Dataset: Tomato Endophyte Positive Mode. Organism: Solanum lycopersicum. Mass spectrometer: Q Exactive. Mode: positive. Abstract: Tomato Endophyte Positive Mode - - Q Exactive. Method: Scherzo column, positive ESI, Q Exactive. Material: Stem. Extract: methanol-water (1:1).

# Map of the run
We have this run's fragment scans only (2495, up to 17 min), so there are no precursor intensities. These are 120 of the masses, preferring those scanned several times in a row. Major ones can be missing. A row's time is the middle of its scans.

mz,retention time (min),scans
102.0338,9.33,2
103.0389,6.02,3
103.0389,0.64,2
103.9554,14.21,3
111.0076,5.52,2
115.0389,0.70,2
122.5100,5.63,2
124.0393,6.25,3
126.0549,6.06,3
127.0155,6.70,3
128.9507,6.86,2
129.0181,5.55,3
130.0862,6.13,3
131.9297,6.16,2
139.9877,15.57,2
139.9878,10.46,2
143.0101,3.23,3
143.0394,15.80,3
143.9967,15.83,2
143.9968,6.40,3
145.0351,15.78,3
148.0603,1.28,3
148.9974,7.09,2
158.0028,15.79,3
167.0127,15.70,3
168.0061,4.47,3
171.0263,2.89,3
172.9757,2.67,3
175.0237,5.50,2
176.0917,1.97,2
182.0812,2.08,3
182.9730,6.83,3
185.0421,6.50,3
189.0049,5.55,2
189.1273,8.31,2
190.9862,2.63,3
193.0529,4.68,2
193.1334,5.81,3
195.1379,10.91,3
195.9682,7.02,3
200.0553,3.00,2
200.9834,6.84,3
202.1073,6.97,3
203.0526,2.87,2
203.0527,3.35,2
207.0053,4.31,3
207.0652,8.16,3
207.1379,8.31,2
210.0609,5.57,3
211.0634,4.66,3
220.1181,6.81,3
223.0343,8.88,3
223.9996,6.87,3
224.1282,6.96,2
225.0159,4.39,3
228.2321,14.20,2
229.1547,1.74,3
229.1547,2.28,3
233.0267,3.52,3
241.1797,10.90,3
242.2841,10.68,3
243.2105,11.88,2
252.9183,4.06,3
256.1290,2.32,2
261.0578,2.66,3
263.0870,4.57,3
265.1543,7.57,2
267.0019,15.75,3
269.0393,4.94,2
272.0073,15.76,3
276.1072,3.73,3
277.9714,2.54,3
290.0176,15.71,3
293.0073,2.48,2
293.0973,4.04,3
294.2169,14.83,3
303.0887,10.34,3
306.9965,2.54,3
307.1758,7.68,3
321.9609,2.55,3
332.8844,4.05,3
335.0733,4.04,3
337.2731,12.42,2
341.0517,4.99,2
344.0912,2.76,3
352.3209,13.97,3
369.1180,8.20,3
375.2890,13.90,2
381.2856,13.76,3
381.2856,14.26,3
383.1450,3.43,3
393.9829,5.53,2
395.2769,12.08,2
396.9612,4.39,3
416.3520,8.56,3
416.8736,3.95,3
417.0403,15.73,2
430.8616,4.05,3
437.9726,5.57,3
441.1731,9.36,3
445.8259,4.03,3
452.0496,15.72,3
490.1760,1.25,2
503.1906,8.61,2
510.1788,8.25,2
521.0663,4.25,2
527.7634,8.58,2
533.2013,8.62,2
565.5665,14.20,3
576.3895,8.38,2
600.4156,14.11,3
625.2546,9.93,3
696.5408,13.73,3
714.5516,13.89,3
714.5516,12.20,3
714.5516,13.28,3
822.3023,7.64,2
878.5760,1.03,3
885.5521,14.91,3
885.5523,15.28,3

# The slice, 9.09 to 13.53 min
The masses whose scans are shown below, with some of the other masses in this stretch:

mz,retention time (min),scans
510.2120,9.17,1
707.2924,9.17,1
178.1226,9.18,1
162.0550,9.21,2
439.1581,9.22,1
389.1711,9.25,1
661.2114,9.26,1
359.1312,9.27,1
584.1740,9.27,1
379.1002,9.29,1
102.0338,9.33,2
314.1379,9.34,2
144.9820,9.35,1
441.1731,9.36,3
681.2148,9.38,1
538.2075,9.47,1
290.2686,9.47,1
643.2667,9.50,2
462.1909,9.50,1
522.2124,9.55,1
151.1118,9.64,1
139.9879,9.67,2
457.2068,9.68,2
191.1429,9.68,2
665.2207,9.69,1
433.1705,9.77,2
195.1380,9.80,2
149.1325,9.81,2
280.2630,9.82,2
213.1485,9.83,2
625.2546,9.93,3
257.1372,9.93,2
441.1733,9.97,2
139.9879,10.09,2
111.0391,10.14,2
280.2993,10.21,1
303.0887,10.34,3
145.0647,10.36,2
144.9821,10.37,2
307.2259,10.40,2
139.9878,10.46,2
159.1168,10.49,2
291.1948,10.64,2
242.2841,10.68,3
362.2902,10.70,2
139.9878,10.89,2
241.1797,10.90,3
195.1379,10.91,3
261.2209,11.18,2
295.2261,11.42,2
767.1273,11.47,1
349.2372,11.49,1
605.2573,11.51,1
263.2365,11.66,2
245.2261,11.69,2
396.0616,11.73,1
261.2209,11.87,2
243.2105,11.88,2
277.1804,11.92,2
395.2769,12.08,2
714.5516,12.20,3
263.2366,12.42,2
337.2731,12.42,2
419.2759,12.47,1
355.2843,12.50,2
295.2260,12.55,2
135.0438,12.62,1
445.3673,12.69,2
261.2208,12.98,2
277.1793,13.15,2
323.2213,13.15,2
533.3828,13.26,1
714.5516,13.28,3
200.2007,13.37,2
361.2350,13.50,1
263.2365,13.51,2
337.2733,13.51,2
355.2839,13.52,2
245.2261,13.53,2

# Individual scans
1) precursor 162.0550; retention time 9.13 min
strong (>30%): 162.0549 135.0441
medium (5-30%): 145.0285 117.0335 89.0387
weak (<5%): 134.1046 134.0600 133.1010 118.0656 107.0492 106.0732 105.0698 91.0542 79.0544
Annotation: Fragments: 145.0285 C9H5O2+, 135.0441 C8H7O2+. Ion formula C9H8NO2+; adduct and structure open. (p = 1.00)

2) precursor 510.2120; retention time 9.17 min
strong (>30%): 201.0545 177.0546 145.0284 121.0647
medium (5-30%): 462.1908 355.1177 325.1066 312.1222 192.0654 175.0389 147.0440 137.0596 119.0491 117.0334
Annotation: Assigned product ions: 201.0545 C12H9O3+, 177.0546 C10H9O3+, 145.0284 C9H5O2+, 121.0647 C8H9O+. Likely Erythro-canabisine H, COc1cc(C(O)C(CO)Oc2ccc(C=CC(=O)NCCc3ccc(O)cc3)cc2OC)ccc1O (C28H31NO8, [M+H]+). (p = 0.75). Class: Lignan glycosides.
Possible structures for C28H31NO8 [M+H]+ (probability):
Erythro-canabisine H, COc1cc(C(O)C(CO)Oc2ccc(C=CC(=O)NCCc3ccc(O)cc3)cc2OC)ccc1O (0.75)
something else (0.25)

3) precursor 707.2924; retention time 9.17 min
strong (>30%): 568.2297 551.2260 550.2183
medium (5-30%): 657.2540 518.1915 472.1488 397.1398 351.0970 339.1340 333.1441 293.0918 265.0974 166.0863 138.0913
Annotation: C36H43N4O11+; most likely C36H42N4O11 as [M+H]+. No structure assigned. (p = 0.95) Class: Tetrapyrroles and derivatives.

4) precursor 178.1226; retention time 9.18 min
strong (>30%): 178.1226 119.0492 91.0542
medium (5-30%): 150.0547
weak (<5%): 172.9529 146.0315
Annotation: Fragment formulas: 119.0492 C8H7O+, 91.0542 C7H7+. Ion formula C11H16NO+; adduct and structure open. (p = 1.00).
Possible structures for C11H16NO [M]+ (probability):
[(E)-2-(4-hydroxyphenyl)ethenyl]-trimethylazanium, C[N+](C)(C)C=Cc1ccc(O)cc1 (0.12)
trimethyl(phenacyl)azanium, C[N+](C)(C)CC(=O)c1ccccc1 (0.10)
trimethyl-(4-methylbenzoyl)azanium, Cc1ccc(C(=O)[N+](C)(C)C)cc1 (0.06)
(2-formylphenyl)methyl-trimethylazanium, C[N+](C)(C)Cc1ccccc1C=O (0.05)
something else (0.67)

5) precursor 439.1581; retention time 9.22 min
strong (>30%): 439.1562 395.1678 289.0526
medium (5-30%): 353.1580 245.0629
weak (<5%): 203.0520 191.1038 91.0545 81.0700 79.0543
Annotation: Assigned ions: 395.1678 C18H28NaO8+, 289.0526 C9H14NaO9+, 245.0629 C8H14NaO7+, 91.0545 C7H7+. C19H28NaO10+; most likely C19H28O10 as [M+Na]+. No structure assigned. (p = 0.97)

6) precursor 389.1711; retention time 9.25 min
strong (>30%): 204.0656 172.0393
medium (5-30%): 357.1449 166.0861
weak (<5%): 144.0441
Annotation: Losses from the precursor: CH4O to 357.1449. Fragment formulas: 357.1449 C19H21N2O5+, 204.0656 C11H10NO3+, 172.0393 C10H6NO2+, 166.0861 C9H12NO2+. C20H25N2O6+; most likely C20H24N2O6 as [M+H]+. No structure assigned. (p = 0.73)

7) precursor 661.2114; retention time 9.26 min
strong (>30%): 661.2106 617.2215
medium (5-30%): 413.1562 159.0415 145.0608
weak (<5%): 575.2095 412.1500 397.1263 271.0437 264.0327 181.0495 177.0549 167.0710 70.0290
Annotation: Losses from the precursor: CO2 to 617.2215, C3H2O3 to 575.2095. Assigned ions: 617.2215 C29H38NaO13+, 413.1562 C21H26NaO7+, 181.0495 C9H9O4+, 159.0415 C8H8NaO2+. Tentative composition C30H38NaO15+. (p = 0.77)

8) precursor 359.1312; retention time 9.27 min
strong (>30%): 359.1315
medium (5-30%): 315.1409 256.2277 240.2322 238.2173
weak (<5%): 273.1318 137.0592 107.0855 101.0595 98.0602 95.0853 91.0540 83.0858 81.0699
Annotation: Losses from the precursor: CO2 to 315.1409, C3H2O3 to 273.1318. Tentative composition C14H24NaO9+. Another ion of the same compound would help confirm this.

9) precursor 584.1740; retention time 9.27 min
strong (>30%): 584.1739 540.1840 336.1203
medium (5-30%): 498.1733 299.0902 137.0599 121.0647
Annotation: Assigned ions: 540.1840 C26H31NNaO10+, 336.1203 C18H19NNaO4+. C27H31NNaO12+; most likely C27H31NO12 as [M+Na]+. No structure assigned. (p = 0.94). Class: Organooxygen compounds.
Possible structures for C27H31NO12 [M+Na]+ (probability):
COc1cc(C=CC(=O)NCCc2ccc(O)cc2)ccc1OC1OC(COC(=O)CC(=O)O)C(O)C(O)C1O (in silico) (0.11)
COc1cc(C=CC(=O)NCCc2ccc(OC3OC(COC(=O)CC(=O)O)C(O)C(O)C3O)cc2)ccc1O (in silico) (0.06)
something else (0.83)

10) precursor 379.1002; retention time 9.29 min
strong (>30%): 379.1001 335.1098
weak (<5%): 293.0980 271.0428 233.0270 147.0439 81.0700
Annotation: Losses from the precursor: CO2 to 335.1098. Assigned ions: 335.1098 C15H20NaO7+, 233.0270 C6H10NaO8+. C16H20NaO9+; most likely C16H20O9 as [M+Na]+. No structure assigned. (p = 0.83).
Possible structures for C16H20O9 [M+Na]+ (probability):
O=C(O)CC(=O)OCC1OC(OCc2ccccc2)C(O)C(O)C1O (0.49)
something else (0.51)

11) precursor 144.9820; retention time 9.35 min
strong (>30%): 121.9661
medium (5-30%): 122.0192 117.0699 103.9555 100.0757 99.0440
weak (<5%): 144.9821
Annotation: Likely inorganic or metal-containing ion. (p = 0.80)

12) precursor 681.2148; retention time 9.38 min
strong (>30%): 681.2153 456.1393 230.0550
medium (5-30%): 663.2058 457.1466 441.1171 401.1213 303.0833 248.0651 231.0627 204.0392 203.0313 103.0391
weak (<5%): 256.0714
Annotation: Assigned ions: 663.2058 C33H36NaO13+, 457.1466 C22H26NaO9+. C33H38NaO14+; most likely C33H38O14 as [M+Na]+. No structure assigned. (p = 0.95)

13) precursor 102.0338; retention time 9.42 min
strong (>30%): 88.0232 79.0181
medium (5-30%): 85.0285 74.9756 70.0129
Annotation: No confident formula. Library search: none.

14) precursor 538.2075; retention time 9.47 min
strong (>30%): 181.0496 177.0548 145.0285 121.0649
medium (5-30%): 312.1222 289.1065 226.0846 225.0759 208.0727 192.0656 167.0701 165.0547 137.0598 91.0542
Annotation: Fragment formulas: 181.0496 C9H9O4+, 177.0548 C10H9O3+, 121.0649 C8H9O+. C29H32NO9+; most likely C29H31NO9 as [M+H]+. No structure assigned. (p = 0.99).
Possible structures for C29H31NO9 [M+H]+ (probability):
COc1cc(C=CC(=O)NCCc2ccc(O)cc2)ccc1OC(CO)C(=O)c1cc(OC)c(O)c(OC)c1 (in silico) (0.22)
something else (0.78)

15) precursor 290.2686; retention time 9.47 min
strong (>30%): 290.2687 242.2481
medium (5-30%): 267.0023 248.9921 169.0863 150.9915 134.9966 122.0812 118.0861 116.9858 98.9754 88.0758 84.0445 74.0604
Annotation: Assigned ions: 242.2481 C15H32NO+, 122.0812 C4H12NO3+, 118.0861 C5H12NO2+, 88.0758 C4H10NO+, 84.0445 C4H6NO+, 74.0604 C3H8NO+. Tentative composition C16H36NO3+.

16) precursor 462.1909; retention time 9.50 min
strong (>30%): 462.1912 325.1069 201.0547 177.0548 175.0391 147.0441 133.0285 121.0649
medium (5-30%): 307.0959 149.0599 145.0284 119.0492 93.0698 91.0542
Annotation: Assigned product ions: 133.0285 C8H5O2+, 121.0649 C8H9O+. Ion formula C27H28NO6+; adduct and structure open. (p = 1.00)

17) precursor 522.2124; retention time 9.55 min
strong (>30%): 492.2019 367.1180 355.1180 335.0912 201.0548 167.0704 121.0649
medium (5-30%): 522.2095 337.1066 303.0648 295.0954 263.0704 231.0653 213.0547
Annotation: Assigned product ions: 355.1180 C20H19O6+, 201.0548 C12H9O3+, 167.0704 C9H11O3+, 121.0649 C8H9O+. C29H32NO8+; most likely C29H31NO8 as [M+H]+. No structure assigned. (p = 0.96). Class: 2-arylbenzofuran flavonoids.
Possible structures for C29H31NO8 [M+H]+ (probability):
COc1cc(C2Oc3c(OC)cc(C=CC(=O)NCCc4ccc(O)cc4)cc3C2CO)cc(OC)c1O (in silico) (0.22)
something else (0.78)

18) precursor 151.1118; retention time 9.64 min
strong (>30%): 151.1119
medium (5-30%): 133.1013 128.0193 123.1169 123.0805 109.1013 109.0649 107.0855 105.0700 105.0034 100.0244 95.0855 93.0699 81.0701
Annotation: Losses from the precursor: C2H4 to 123.0805, C2H2O to 109.1013, C3H6 to 109.0649, C2H6O to 105.0700. Fragments: 109.1013 C8H13+, 109.0649 C7H9O+, 105.0700 C8H9+, 81.0701 C6H9+. Ion formula C10H15O+; adduct and structure open. May be an in-source fragment. (p = 0.95)

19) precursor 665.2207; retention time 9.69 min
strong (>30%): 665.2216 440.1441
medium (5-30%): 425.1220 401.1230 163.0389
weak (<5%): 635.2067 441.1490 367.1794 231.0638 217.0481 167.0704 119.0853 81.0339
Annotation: Peaks explained: 401.1230 C21H21O8+, 167.0704 C9H11O3+, 163.0389 C9H7O3+, 119.0853 C9H11+. C33H38NaO13+; most likely C33H38O13 as [M+Na]+. No structure assigned. (p = 0.95). Class: Furanoid lignans.
Possible structures for C33H38O13 [M+Na]+ (probability):
HDPP-syringaresinol, COc1cc(C(=O)C(CO)Oc2c(OC)cc(C3OCC4C(c5cc(OC)c(O)c(OC)c5)OCC34)cc2OC)cc(OC)c1O (in silico) (0.23)
something else (0.77)

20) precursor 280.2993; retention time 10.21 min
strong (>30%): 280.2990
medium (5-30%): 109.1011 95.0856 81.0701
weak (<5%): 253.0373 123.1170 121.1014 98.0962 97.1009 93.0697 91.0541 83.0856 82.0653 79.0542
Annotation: Fragments: 109.1011 C8H13+, 95.0856 C7H11+, 83.0856 C6H11+, 81.0701 C6H9+. Ion formula C19H38N+; adduct and structure open. (p = 0.98)

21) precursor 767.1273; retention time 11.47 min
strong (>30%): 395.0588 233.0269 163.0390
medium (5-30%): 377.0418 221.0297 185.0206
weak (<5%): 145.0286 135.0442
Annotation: Fragments: 395.0588 C15H16NaO11+, 233.0269 C6H10NaO8+. Ion formula C30H32NaO22+; adduct and structure open. (p = 0.97) Class: Organooxygen compounds.

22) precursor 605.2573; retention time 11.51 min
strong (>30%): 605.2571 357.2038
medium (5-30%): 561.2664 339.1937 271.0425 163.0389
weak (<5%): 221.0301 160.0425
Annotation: Fragment formulas: 561.2664 C28H42NaO10+, 357.2038 C20H30NaO4+, 339.1937 C20H28NaO3+. C29H42NaO12+; most likely C29H42O12 as [M+Na]+. No structure assigned. (p = 0.95)

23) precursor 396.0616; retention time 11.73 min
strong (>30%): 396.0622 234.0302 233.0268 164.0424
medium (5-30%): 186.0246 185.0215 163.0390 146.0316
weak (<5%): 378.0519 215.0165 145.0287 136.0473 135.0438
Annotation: Tentatively 2-O-caffeoylglucaric acid, O=C(C=Cc1ccc(O)c(O)c1)OC(C(=O)O)C(O)C(O)C(O)C(=O)O (C15H16O11, [M+Na]+). (p = 0.53) Class: Organooxygen compounds. What was isolated is the M+1 isotope of that ion.

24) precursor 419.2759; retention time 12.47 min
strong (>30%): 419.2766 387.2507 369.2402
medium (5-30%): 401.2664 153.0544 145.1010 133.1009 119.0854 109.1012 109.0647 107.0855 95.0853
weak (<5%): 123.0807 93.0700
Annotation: Fragment formulas: 401.2664 C23H38NaO4+, 387.2507 C22H36NaO4+, 153.0544 C8H9O3+, 119.0854 C9H11+, 109.1012 C8H13+, 109.0647 C7H9O+. C23H40NaO5+; most likely C23H40O5 as [M+Na]+. No structure assigned. (p = 0.95) Class: Fatty Acyls.

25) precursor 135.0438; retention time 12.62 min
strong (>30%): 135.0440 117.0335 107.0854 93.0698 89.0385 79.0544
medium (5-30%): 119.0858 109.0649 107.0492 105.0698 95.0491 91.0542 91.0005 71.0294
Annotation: Losses from the precursor: H2O to 117.0335, CO to 107.0492, CO2 to 91.0542, CH2O2 to 89.0385. Fragment formulas: 89.0385 C7H5+, 79.0544 C6H7+. C8H7O2+; most likely C8H6O2 as [M+H]+. No structure assigned. (p = 0.82).
Possible structures for C8H6O2 [M+H]+ (probability):
Phthalide, O=C1OCc2ccccc21 (0.05)
cycloocta-2,5,7-triene-1,4-dione, O=c1ccccc(=O)cc1 (0.05)
4H-1-benzofuran-2-one, O=C1C=C2CC=CC=C2O1 (0.04)
Phthalaldehyde, O=Cc1ccccc1C=O (0.03)
something else (0.83)

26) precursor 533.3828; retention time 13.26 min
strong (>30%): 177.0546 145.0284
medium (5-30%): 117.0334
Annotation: Peaks explained: 177.0546 C10H9O3+, 145.0284 C9H5O2+, 117.0334 C8H5O+. Ion formula C32H53O6+; adduct and structure open. (p = 1.00) Class: Cinnamic acids and derivatives.

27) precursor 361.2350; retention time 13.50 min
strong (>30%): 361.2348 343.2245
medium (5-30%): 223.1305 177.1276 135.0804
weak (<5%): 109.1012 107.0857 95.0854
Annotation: Assigned product ions: 343.2245 C20H32NaO3+, 223.1305 C11H20NaO3+, 177.1276 C12H17O+, 135.0804 C9H11O+, 109.1012 C8H13+, 107.0857 C8H11+. C20H34NaO4+; most likely C20H34O4 as [M+Na]+. No structure assigned. (p = 0.95)

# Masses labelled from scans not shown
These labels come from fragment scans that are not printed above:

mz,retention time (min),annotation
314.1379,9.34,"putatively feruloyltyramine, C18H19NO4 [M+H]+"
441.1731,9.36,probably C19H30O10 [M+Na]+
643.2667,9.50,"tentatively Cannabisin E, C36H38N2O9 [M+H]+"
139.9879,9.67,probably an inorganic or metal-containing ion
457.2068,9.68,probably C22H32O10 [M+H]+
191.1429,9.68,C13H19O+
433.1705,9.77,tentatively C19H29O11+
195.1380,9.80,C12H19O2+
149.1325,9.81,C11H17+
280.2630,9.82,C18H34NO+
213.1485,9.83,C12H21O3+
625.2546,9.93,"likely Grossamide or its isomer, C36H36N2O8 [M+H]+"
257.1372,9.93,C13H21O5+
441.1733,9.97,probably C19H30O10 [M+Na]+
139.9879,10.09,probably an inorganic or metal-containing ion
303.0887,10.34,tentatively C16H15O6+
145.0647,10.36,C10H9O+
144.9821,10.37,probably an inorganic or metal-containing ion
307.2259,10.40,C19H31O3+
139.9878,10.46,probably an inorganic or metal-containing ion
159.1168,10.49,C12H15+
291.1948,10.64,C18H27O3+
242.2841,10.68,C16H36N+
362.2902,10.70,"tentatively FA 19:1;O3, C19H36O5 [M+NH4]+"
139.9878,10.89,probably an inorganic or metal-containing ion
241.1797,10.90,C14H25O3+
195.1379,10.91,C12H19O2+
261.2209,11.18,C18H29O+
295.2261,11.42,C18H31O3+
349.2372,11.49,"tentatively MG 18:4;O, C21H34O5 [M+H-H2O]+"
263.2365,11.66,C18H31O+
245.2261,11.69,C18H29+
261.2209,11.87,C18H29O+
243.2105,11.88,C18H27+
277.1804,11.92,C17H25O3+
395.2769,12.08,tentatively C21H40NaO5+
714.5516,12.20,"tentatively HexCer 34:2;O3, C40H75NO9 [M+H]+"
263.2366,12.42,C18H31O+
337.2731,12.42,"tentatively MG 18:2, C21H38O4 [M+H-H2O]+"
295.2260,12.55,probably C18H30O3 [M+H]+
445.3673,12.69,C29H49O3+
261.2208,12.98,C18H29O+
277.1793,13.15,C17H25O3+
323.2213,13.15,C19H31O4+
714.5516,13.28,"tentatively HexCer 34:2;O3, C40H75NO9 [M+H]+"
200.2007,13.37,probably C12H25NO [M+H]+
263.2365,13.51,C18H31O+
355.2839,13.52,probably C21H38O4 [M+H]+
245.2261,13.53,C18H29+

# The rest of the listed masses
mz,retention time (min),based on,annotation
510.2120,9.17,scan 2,"likely Erythro-canabisine H, C28H31NO8 [M+H]+"
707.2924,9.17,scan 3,probably C36H42N4O11 [M+H]+
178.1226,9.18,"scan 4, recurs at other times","C11H16NO+ (perhaps background, or a peak's tail)"
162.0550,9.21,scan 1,C9H8NO2+
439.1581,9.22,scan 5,probably C19H28O10 [M+Na]+
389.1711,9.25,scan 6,probably C20H24N2O6 [M+H]+
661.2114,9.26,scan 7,tentatively C30H38NaO15+
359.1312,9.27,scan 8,tentatively C14H24NaO9+
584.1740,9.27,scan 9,probably C27H31NO12 [M+Na]+
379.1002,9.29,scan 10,probably C16H20O9 [M+Na]+
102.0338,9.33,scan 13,unassigned
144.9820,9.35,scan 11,probably an inorganic or metal-containing ion
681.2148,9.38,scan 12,probably C33H38O14 [M+Na]+
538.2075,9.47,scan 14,probably C29H31NO9 [M+H]+
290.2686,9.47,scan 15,tentatively C16H36NO3+
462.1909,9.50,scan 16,C27H28NO6+
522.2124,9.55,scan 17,probably C29H31NO8 [M+H]+
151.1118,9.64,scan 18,C10H15O+
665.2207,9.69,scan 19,probably C33H38O13 [M+Na]+
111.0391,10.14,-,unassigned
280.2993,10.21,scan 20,C19H38N+
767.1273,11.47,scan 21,C30H32NaO22+
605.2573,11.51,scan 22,probably C29H42O12 [M+Na]+
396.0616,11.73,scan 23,perhaps an isotope peak of C15H16NaO11+
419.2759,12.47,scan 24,probably C23H40O5 [M+Na]+
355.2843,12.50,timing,probably [M+H]+ of the molecule that gives 337.2731 (tentatively MG 18:2)
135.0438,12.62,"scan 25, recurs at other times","probably C8H6O2 [M+H]+ (perhaps background, or a peak's tail)"
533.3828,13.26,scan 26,C32H53O6+
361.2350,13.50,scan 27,probably C20H34O4 [M+Na]+
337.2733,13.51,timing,probably [M+H-H2O]+ of the molecule that gives 355.2839 (C21H38O4)

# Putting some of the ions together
- At 12.42 min, 2 masses probably come from one molecule, tentatively MG 18:2 (C21H38O4): 337.2731 [M+H-H2O]+ and 355.2843 [M+H]+.
- At 13.52 min, 2 masses probably come from one molecule, C21H38O4: 355.2839 [M+H]+ and 337.2733 [M+H-H2O]+.